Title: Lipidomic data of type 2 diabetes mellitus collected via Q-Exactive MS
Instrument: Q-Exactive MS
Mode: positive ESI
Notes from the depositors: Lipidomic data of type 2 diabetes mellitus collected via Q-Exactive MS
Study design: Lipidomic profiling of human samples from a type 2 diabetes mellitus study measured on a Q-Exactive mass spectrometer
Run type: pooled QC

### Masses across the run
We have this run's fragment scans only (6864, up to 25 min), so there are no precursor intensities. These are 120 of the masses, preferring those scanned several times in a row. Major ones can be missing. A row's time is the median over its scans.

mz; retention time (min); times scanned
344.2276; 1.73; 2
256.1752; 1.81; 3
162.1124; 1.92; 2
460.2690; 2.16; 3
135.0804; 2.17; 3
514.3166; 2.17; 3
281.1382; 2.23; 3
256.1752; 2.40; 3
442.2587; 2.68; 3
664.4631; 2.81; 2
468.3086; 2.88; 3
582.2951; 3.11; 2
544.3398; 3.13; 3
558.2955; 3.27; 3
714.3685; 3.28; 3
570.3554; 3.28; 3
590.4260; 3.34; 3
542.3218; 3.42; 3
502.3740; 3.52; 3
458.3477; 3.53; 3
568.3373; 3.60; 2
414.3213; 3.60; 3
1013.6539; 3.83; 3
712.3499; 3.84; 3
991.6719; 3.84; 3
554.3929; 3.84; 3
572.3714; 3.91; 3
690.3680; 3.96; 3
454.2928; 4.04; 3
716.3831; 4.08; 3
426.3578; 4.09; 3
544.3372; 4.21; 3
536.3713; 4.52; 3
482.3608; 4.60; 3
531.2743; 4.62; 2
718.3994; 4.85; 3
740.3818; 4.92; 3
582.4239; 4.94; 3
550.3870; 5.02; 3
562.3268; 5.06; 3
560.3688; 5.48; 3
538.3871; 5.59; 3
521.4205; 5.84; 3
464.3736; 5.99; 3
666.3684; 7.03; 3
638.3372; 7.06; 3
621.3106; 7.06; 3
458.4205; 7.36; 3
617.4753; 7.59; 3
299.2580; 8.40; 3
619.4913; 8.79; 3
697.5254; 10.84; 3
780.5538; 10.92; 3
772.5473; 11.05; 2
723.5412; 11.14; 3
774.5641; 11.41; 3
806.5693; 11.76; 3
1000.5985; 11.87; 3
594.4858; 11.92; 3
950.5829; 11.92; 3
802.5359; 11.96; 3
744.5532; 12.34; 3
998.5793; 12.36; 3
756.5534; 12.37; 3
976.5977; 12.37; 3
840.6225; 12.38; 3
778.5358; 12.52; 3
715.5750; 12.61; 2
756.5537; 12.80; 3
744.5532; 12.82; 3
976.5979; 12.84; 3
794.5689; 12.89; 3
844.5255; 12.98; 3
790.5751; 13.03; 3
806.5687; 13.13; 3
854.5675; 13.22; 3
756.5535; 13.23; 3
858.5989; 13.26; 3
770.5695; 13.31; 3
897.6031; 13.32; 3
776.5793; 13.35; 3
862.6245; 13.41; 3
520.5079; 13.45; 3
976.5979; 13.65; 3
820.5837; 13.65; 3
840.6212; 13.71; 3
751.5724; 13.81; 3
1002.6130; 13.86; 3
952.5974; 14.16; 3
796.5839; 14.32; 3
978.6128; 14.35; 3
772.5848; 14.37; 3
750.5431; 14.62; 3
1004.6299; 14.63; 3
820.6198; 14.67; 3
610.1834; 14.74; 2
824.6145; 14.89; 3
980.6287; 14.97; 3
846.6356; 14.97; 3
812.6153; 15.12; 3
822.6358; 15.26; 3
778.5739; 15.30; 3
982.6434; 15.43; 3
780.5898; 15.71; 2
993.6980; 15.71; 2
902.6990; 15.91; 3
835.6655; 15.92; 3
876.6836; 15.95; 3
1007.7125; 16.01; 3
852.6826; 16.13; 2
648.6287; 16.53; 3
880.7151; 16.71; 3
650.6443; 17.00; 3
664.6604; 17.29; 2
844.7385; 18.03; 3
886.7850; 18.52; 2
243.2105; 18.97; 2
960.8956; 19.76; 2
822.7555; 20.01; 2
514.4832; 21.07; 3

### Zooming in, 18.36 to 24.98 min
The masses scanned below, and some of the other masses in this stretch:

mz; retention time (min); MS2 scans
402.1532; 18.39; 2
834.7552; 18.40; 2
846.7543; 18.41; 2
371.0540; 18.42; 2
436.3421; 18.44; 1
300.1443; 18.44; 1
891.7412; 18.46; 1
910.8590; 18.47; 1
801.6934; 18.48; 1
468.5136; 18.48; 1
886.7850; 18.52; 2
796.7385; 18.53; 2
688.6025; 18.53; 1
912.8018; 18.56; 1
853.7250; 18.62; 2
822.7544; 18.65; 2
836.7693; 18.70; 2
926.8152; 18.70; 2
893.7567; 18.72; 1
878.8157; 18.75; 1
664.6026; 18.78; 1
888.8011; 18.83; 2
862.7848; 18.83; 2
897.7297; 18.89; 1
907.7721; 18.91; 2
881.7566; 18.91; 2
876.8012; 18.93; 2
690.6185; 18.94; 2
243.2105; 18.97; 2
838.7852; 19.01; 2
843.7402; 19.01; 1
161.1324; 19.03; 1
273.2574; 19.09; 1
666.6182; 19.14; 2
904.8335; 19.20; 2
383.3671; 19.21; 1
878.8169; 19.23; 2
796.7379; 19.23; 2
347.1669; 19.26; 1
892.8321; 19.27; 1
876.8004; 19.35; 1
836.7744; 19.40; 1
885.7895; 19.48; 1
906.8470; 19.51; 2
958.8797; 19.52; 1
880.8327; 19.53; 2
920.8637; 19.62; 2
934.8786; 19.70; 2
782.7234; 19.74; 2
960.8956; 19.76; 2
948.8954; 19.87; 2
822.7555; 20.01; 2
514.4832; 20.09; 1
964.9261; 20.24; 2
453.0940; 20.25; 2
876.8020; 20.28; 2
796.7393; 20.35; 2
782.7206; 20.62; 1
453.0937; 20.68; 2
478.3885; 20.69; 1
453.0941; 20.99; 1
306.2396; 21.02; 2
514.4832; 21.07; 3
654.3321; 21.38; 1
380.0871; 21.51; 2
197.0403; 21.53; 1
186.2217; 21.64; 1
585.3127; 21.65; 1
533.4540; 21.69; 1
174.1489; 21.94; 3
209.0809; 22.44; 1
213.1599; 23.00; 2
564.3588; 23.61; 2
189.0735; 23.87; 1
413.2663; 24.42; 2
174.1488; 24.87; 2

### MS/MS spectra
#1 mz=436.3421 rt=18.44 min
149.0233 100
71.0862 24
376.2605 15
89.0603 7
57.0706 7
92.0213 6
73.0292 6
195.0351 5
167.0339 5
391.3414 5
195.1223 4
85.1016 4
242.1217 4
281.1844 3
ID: Tentatively Diisononyl phthalate, CC(C)CCCCCCOC(=O)c1ccccc1C(=O)OCCCCCCC(C)C or a related isomer (C26H42O4, [M+NH4]+).
Peak formulas, by exact mass: 167.0339 C8H7O4+ | 149.0233 C8H5O3+ | 73.0292 C3H5O2+ | 71.0862 C5H11+ | 57.0706 C4H9+

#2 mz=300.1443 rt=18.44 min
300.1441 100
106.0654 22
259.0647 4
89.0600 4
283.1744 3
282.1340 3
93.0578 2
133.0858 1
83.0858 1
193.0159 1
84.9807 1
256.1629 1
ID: Ion formula probably C14H22NO6+. The call may need more than this one scan.
Peak formulas, by exact mass: 300.1441 C14H22NO6+ precursor | 282.1340 C14H20NO5+ (H2O lost) | 133.0858 C6H13O3+ (C8H9NO3 lost) | 106.0654 C7H8N+ (C7H14O6 lost) | 93.0578 C6H7N+• | 89.0600 C4H9O2+ | 83.0858 C6H11+

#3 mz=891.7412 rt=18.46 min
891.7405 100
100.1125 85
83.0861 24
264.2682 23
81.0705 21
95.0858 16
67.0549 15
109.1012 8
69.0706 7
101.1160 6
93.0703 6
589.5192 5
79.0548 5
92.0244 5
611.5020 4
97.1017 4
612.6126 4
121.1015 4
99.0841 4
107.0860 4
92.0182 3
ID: Ion formula probably C56H100NaO6+.

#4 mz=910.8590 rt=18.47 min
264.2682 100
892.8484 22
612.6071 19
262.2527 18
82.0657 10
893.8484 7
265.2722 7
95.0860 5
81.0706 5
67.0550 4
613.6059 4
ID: Ion formula probably C60H112NO4+.

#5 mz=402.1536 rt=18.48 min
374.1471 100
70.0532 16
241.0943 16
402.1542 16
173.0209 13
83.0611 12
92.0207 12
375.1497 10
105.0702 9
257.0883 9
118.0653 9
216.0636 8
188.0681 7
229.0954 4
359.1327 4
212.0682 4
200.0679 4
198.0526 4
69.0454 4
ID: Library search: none. Formula: undetermined. Fragments with one fitting formula: 118.0653 C8H8N+, 105.0702 C8H9+, 83.0611 C4H7N2+.

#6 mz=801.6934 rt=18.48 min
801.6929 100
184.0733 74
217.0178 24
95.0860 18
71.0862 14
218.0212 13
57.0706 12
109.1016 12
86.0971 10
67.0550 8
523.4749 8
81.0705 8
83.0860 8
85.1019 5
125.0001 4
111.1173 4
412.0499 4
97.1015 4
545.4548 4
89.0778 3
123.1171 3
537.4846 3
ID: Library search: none. Formula: undetermined. Fragments with one fitting formula: 111.1173 C8H15+, 109.1016 C8H13+, 97.1015 C7H13+, 95.0860 C7H11+, 86.0971 C5H12N+, 85.1019 C6H13+, 83.0860 C6H11+, 81.0705 C6H9+, 71.0862 C5H11+.

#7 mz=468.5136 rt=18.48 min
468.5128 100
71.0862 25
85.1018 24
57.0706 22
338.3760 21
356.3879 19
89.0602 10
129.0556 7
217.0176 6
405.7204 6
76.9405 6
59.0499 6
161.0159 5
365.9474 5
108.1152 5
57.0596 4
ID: Ion formula C31H66NO+; adduct and structure open. This scan alone may not settle the call.

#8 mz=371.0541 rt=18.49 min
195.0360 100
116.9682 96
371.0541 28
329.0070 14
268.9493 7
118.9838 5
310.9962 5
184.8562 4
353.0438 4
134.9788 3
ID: Likely metal adduct ion.

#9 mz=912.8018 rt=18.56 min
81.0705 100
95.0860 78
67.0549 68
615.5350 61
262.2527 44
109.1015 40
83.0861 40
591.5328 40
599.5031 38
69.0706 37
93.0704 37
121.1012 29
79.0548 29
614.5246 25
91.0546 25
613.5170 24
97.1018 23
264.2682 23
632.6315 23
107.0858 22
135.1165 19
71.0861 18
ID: [M+NH4]+ of TG 55:5, C58H102O6 (rule-based lipid annotation). Sum composition; the individual chains are not resolved.
Peak formulas, by exact mass: 615.5350 C40H71O4+ | 135.1165 C10H15+ | 121.1012 C9H13+ | 109.1015 C8H13+ | 107.0858 C8H11+ | 97.1018 C7H13+ | 95.0860 C7H11+ | 93.0704 C7H9+ | 91.0546 C7H7+ | 83.0861 C6H11+ | 81.0705 C6H9+ | 79.0548 C6H7+ | 71.0861 C5H11+ | 69.0706 C5H9+ | 67.0549 C5H7+

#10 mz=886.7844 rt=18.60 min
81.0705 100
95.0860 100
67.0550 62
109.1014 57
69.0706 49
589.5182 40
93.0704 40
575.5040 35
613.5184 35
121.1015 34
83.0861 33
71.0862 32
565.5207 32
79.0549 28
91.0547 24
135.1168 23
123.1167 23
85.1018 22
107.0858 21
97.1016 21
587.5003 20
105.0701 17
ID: triacylglycerol; TG 53:4; C56H100O6; [M+NH4]+.
Peak formulas, by exact mass: 575.5040 C37H67O4+ | 565.5207 C36H69O4+ | 135.1168 C10H15+ | 123.1167 C9H15+ | 121.1015 C9H13+ | 109.1014 C8H13+ | 107.0858 C8H11+ | 105.0701 C8H9+ | 97.1016 C7H13+ | 95.0860 C7H11+ | 93.0704 C7H9+ | 91.0547 C7H7+ | 85.1018 C6H13+ | 83.0861 C6H11+ | 81.0705 C6H9+ | 79.0549 C6H7+ | 71.0862 C5H11+ | 69.0706 C5H9+ | 67.0550 C5H7+

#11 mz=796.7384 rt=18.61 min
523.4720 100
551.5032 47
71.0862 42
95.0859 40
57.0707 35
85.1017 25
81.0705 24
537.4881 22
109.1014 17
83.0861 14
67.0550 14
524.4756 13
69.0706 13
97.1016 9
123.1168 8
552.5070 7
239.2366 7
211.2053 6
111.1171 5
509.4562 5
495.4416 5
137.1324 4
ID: [M+NH4]+ of TG 46:0, C49H94O6 (rule-based lipid annotation).
Peak formulas, by exact mass: 537.4881 C34H65O4+ | 495.4416 C31H59O4+ | 137.1324 C10H17+ | 123.1168 C9H15+ | 111.1171 C8H15+ | 109.1014 C8H13+ | 97.1016 C7H13+ | 95.0859 C7H11+ | 85.1017 C6H13+ | 83.0861 C6H11+ | 81.0705 C6H9+ | 71.0862 C5H11+ | 69.0706 C5H9+ | 67.0550 C5H7+ | 57.0707 C4H9+

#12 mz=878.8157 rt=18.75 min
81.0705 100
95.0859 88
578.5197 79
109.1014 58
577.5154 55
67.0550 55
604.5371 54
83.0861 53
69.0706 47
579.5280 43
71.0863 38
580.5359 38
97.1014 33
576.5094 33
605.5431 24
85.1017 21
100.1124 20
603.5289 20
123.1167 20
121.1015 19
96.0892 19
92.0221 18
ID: Ion formula probably C55H108NO6+.
Peak formulas, by exact mass: 123.1167 C9H15+ | 121.1015 C9H13+ | 109.1014 C8H13+ | 97.1014 C7H13+ | 95.0859 C7H11+ | 85.1017 C6H13+ | 83.0861 C6H11+ | 81.0705 C6H9+ | 71.0863 C5H11+ | 69.0706 C5H9+ | 67.0550 C5H7+

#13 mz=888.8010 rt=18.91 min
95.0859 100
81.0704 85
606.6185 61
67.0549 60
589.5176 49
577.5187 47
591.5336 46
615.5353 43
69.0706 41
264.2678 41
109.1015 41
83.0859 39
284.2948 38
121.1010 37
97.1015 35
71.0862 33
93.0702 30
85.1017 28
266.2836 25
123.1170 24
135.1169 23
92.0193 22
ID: Ion formula C56H106NO6+; adduct and structure open.
Peak formulas, by exact mass: 615.5353 C40H71O4+ | 606.6185 C40H80NO2+ | 284.2948 C18H38NO+ | 135.1169 C10H15+ | 123.1170 C9H15+ | 121.1010 C9H13+ | 109.1015 C8H13+ | 97.1015 C7H13+ | 95.0859 C7H11+ | 93.0702 C7H9+ | 85.1017 C6H13+ | 83.0859 C6H11+ | 81.0704 C6H9+ | 71.0862 C5H11+ | 69.0706 C5H9+ | 67.0549 C5H7+

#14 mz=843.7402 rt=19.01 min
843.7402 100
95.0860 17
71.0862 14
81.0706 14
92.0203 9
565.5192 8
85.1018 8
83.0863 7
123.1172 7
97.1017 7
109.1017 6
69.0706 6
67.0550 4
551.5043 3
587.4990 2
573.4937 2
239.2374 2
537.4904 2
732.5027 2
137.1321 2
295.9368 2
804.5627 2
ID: Ion formula probably C52H100NaO6+.
Peak formulas, by exact mass: 843.7402 C52H100NaO6+ precursor | 537.4904 C34H65O4+ | 239.2374 C16H31O+ | 137.1321 C10H17+ | 123.1172 C9H15+ | 109.1017 C8H13+ | 97.1017 C7H13+ | 95.0860 C7H11+ | 85.1018 C6H13+ | 83.0863 C6H11+ | 81.0706 C6H9+ | 71.0862 C5H11+ | 69.0706 C5H9+ | 67.0550 C5H7+

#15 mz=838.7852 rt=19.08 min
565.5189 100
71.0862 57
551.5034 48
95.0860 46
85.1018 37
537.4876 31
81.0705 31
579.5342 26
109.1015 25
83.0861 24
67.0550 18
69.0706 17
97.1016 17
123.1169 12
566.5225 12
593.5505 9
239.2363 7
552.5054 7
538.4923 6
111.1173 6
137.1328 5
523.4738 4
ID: Level 3: TG 49:0 | C52H100O6 | [M+NH4]+. Sum composition; the individual chains are not resolved.
Peak formulas, by exact mass: 593.5505 C38H73O4+ | 551.5034 C35H67O4+ | 523.4738 C33H63O4+ | 137.1328 C10H17+ | 123.1169 C9H15+ | 111.1173 C8H15+ | 109.1015 C8H13+ | 97.1016 C7H13+ | 95.0860 C7H11+ | 85.1018 C6H13+ | 83.0861 C6H11+ | 81.0705 C6H9+ | 71.0862 C5H11+ | 69.0706 C5H9+ | 67.0550 C5H7+

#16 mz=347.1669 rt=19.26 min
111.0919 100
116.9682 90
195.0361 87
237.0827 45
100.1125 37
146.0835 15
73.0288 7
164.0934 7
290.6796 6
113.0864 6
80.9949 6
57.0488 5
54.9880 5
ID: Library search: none. Formula: undetermined. Fragments with one fitting formula: 164.0934 C7H10N5+, 111.0919 C6H11N2+, 100.1125 C6H14N+, 73.0288 C3H5O2+.

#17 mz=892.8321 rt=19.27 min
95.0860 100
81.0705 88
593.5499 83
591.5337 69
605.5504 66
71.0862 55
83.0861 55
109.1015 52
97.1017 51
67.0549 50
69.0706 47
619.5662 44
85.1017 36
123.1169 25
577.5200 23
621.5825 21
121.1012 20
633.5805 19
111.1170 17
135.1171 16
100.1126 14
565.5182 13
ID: Ion formula C56H110NO6+; adduct and structure open. Class: Glycerolipids.
Peak formulas, by exact mass: 621.5825 C40H77O4+ | 619.5662 C40H75O4+ | 605.5504 C39H73O4+ | 577.5200 C37H69O4+ | 135.1171 C10H15+ | 123.1169 C9H15+ | 121.1012 C9H13+ | 111.1170 C8H15+ | 109.1015 C8H13+ | 97.1017 C7H13+ | 95.0860 C7H11+ | 85.1017 C6H13+ | 83.0861 C6H11+ | 81.0705 C6H9+ | 71.0862 C5H11+ | 69.0706 C5H9+ | 67.0549 C5H7+

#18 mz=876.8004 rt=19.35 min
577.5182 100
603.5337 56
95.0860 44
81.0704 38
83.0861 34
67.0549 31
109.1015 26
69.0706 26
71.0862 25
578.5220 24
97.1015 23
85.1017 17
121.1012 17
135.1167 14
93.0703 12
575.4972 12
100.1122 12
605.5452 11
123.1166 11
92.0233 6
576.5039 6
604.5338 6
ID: Ion formula C55H106NO6+; adduct and structure open. Class: Glycerolipids.
Peak formulas, by exact mass: 604.5338 C38H70NO4+ | 135.1167 C10H15+ | 123.1166 C9H15+ | 121.1012 C9H13+ | 109.1015 C8H13+ | 97.1015 C7H13+ | 95.0860 C7H11+ | 93.0703 C7H9+ | 85.1017 C6H13+ | 83.0861 C6H11+ | 81.0704 C6H9+ | 71.0862 C5H11+ | 69.0706 C5H9+ | 67.0549 C5H7+

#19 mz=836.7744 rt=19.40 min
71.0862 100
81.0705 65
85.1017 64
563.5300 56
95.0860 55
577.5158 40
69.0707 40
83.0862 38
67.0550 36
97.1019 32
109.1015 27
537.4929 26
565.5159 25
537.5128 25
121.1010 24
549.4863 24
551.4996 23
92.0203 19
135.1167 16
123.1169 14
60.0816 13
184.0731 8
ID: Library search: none. Formula: undetermined. Fragments with one fitting formula: 123.1169 C9H15+, 109.1015 C8H13+, 97.1019 C7H13+, 95.0860 C7H11+, 85.1017 C6H13+, 83.0862 C6H11+, 81.0705 C6H9+, 71.0862 C5H11+.

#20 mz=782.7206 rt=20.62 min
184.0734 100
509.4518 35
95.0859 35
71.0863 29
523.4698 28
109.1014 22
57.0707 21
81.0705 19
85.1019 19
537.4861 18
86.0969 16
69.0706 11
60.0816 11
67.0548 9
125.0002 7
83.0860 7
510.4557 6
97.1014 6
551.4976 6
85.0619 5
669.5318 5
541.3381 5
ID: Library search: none. Formula: undetermined. Fragments with one fitting formula: 109.1014 C8H13+, 97.1014 C7H13+, 95.0859 C7H11+, 86.0969 C5H12N+, 85.1019 C6H13+, 83.0860 C6H11+, 81.0705 C6H9+, 67.0548 C5H7+.

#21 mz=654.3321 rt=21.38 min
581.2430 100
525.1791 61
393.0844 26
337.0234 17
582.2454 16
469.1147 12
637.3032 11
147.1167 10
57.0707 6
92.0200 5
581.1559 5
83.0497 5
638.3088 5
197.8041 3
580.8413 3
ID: Ion formula probably C33H54NO8P2+. The call may need more than this one scan.

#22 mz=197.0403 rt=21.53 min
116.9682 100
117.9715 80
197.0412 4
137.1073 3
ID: Likely inorganic or metal-containing ion.

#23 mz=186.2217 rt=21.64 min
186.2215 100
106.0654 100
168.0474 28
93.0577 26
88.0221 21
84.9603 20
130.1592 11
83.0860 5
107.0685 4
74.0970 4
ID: Ion formula probably C12H28N+. The call may need more than this one scan.

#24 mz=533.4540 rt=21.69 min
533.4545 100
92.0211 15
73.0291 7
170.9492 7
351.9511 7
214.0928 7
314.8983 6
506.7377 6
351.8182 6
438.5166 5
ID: Ion formula C32H62NaO4+; adduct and structure open. Another ion of the same compound would help confirm this.

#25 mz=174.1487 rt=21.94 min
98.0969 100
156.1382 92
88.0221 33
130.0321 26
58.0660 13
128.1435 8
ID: Ion formula C9H20NO2+; adduct and structure open.
Peak formulas, by exact mass: 156.1382 C9H18NO+ (H2O lost) | 128.1435 C8H18N+ (CH2O2 lost) | 98.0969 C6H12N+ (C3H8O2 lost) | 58.0660 C3H8N+ (C6H12O2 lost)

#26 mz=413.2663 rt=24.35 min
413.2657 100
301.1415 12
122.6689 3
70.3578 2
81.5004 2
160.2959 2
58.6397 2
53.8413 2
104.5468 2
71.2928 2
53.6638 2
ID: Ion formula C24H38NaO4+; adduct and structure open. This scan alone may not settle the call.

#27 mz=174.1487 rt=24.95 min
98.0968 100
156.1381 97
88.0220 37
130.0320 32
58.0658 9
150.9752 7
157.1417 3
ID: Ion formula C9H20NO2+; adduct and structure open.
Peak formulas, by exact mass: 156.1381 C9H18NO+ (H2O lost) | 98.0968 C6H12N+ (C3H8O2 lost) | 58.0658 C3H8N+ (C6H12O2 lost)

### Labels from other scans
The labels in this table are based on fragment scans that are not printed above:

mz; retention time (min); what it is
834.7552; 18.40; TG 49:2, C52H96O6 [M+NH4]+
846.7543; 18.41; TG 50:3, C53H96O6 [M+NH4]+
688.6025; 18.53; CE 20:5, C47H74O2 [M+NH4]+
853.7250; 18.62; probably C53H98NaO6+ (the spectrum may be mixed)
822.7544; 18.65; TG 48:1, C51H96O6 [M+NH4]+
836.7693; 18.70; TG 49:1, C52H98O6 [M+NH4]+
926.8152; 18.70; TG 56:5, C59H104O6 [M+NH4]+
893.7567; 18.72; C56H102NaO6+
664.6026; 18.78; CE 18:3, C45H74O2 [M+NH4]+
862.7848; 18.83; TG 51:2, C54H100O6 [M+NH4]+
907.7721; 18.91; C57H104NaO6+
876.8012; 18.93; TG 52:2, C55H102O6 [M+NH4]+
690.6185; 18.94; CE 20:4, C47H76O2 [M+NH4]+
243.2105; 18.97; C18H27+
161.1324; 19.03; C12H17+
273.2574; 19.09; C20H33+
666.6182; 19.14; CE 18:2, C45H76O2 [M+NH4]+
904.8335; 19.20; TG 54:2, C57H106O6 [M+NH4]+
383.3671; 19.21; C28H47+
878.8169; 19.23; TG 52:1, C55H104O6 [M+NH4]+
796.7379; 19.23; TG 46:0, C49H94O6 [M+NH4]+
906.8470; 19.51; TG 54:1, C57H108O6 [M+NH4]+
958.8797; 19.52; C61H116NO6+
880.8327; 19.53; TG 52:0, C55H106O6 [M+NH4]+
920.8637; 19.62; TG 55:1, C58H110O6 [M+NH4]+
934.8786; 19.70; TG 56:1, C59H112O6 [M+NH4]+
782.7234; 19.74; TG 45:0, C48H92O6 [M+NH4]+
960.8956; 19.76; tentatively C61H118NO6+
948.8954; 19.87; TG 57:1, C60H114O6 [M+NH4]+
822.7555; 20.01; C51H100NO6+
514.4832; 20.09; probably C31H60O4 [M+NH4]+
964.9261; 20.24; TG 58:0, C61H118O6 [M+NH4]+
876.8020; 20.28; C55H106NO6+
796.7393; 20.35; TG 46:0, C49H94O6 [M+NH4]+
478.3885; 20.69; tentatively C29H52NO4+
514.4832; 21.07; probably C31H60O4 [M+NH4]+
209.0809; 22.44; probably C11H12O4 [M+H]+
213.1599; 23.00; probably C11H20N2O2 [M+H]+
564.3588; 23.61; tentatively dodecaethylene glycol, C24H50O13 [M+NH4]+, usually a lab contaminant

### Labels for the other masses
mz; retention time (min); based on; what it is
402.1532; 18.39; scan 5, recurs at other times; no label (perhaps background, or a peak's tail)
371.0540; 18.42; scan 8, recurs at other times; probably a metal adduct ion (perhaps background, or a peak's tail)
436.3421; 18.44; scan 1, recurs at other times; tentatively Diisononyl phthalate or an isomer, C26H42O4 [M+NH4]+, usually a lab contaminant (perhaps background, or a peak's tail)
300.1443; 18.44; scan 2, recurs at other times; tentatively C14H22NO6+ (perhaps background, or a peak's tail)
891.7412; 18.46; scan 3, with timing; probably [M+Na]+ of the molecule that gives 886.7850 (TG 53:4)
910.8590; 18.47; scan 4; tentatively C60H112NO4+
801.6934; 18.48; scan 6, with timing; probably [M+Na]+ of the molecule that gives 796.7385 (TG 46:0)
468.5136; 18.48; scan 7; probably C31H66NO+
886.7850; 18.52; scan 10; TG 53:4, C56H100O6 [M+NH4]+
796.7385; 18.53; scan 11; TG 46:0, C49H94O6 [M+NH4]+
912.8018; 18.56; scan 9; TG 55:5, C58H102O6 [M+NH4]+
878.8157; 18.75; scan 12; tentatively C55H108NO6+
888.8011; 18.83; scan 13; C56H106NO6+
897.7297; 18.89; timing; probably [M+K]+ of the molecule that gives 876.8012 (TG 52:2)
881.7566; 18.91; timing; probably [M+Na]+ of the molecule that gives 876.8012 (TG 52:2)
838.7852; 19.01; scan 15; TG 49:0, C52H100O6 [M+NH4]+
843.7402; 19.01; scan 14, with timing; probably [M+Na]+ of the molecule that gives 838.7852 (TG 49:0)
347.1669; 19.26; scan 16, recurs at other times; no label (perhaps background, or a peak's tail)
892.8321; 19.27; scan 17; C56H110NO6+
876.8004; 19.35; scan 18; C55H106NO6+
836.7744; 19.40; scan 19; no label
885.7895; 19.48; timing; probably [M+Na]+ of the molecule that gives 880.8327 (TG 52:0)
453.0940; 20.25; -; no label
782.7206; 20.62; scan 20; no label
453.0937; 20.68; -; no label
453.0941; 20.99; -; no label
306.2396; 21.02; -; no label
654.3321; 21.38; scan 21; tentatively C33H54NO8P2+
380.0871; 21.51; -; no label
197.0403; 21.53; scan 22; probably an inorganic or metal-containing ion
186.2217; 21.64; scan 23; tentatively C12H28N+
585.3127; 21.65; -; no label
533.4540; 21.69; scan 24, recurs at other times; probably C32H62NaO4+ (perhaps background, or a peak's tail)
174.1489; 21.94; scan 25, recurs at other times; C9H20NO2+ (perhaps background, or a peak's tail)
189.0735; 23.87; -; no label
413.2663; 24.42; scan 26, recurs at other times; probably C24H38NaO4+ (perhaps background, or a peak's tail)
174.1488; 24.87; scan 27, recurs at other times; C9H20NO2+ (perhaps background, or a peak's tail)

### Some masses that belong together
- At 18.52 min, 2 masses probably come from one molecule, TG 53:4 (C56H100O6): 886.7850 [M+NH4]+ and 891.7412 [M+Na]+.
- At 18.53 min, 2 masses probably come from one molecule, TG 46:0 (C49H94O6): 796.7385 [M+NH4]+ and 801.6934 [M+Na]+.
- At 18.93 min, 3 masses probably come from one molecule, TG 52:2 (C55H102O6): 876.8012 [M+NH4]+, 881.7566 [M+Na]+ and 897.7297 [M+K]+.
- At 19.01 min, 2 masses probably come from one molecule, TG 49:0 (C52H100O6): 838.7852 [M+NH4]+ and 843.7402 [M+Na]+.
- At 19.53 min, 2 masses probably come from one molecule, TG 52:0 (C55H106O6): 880.8327 [M+NH4]+ and 885.7895 [M+Na]+.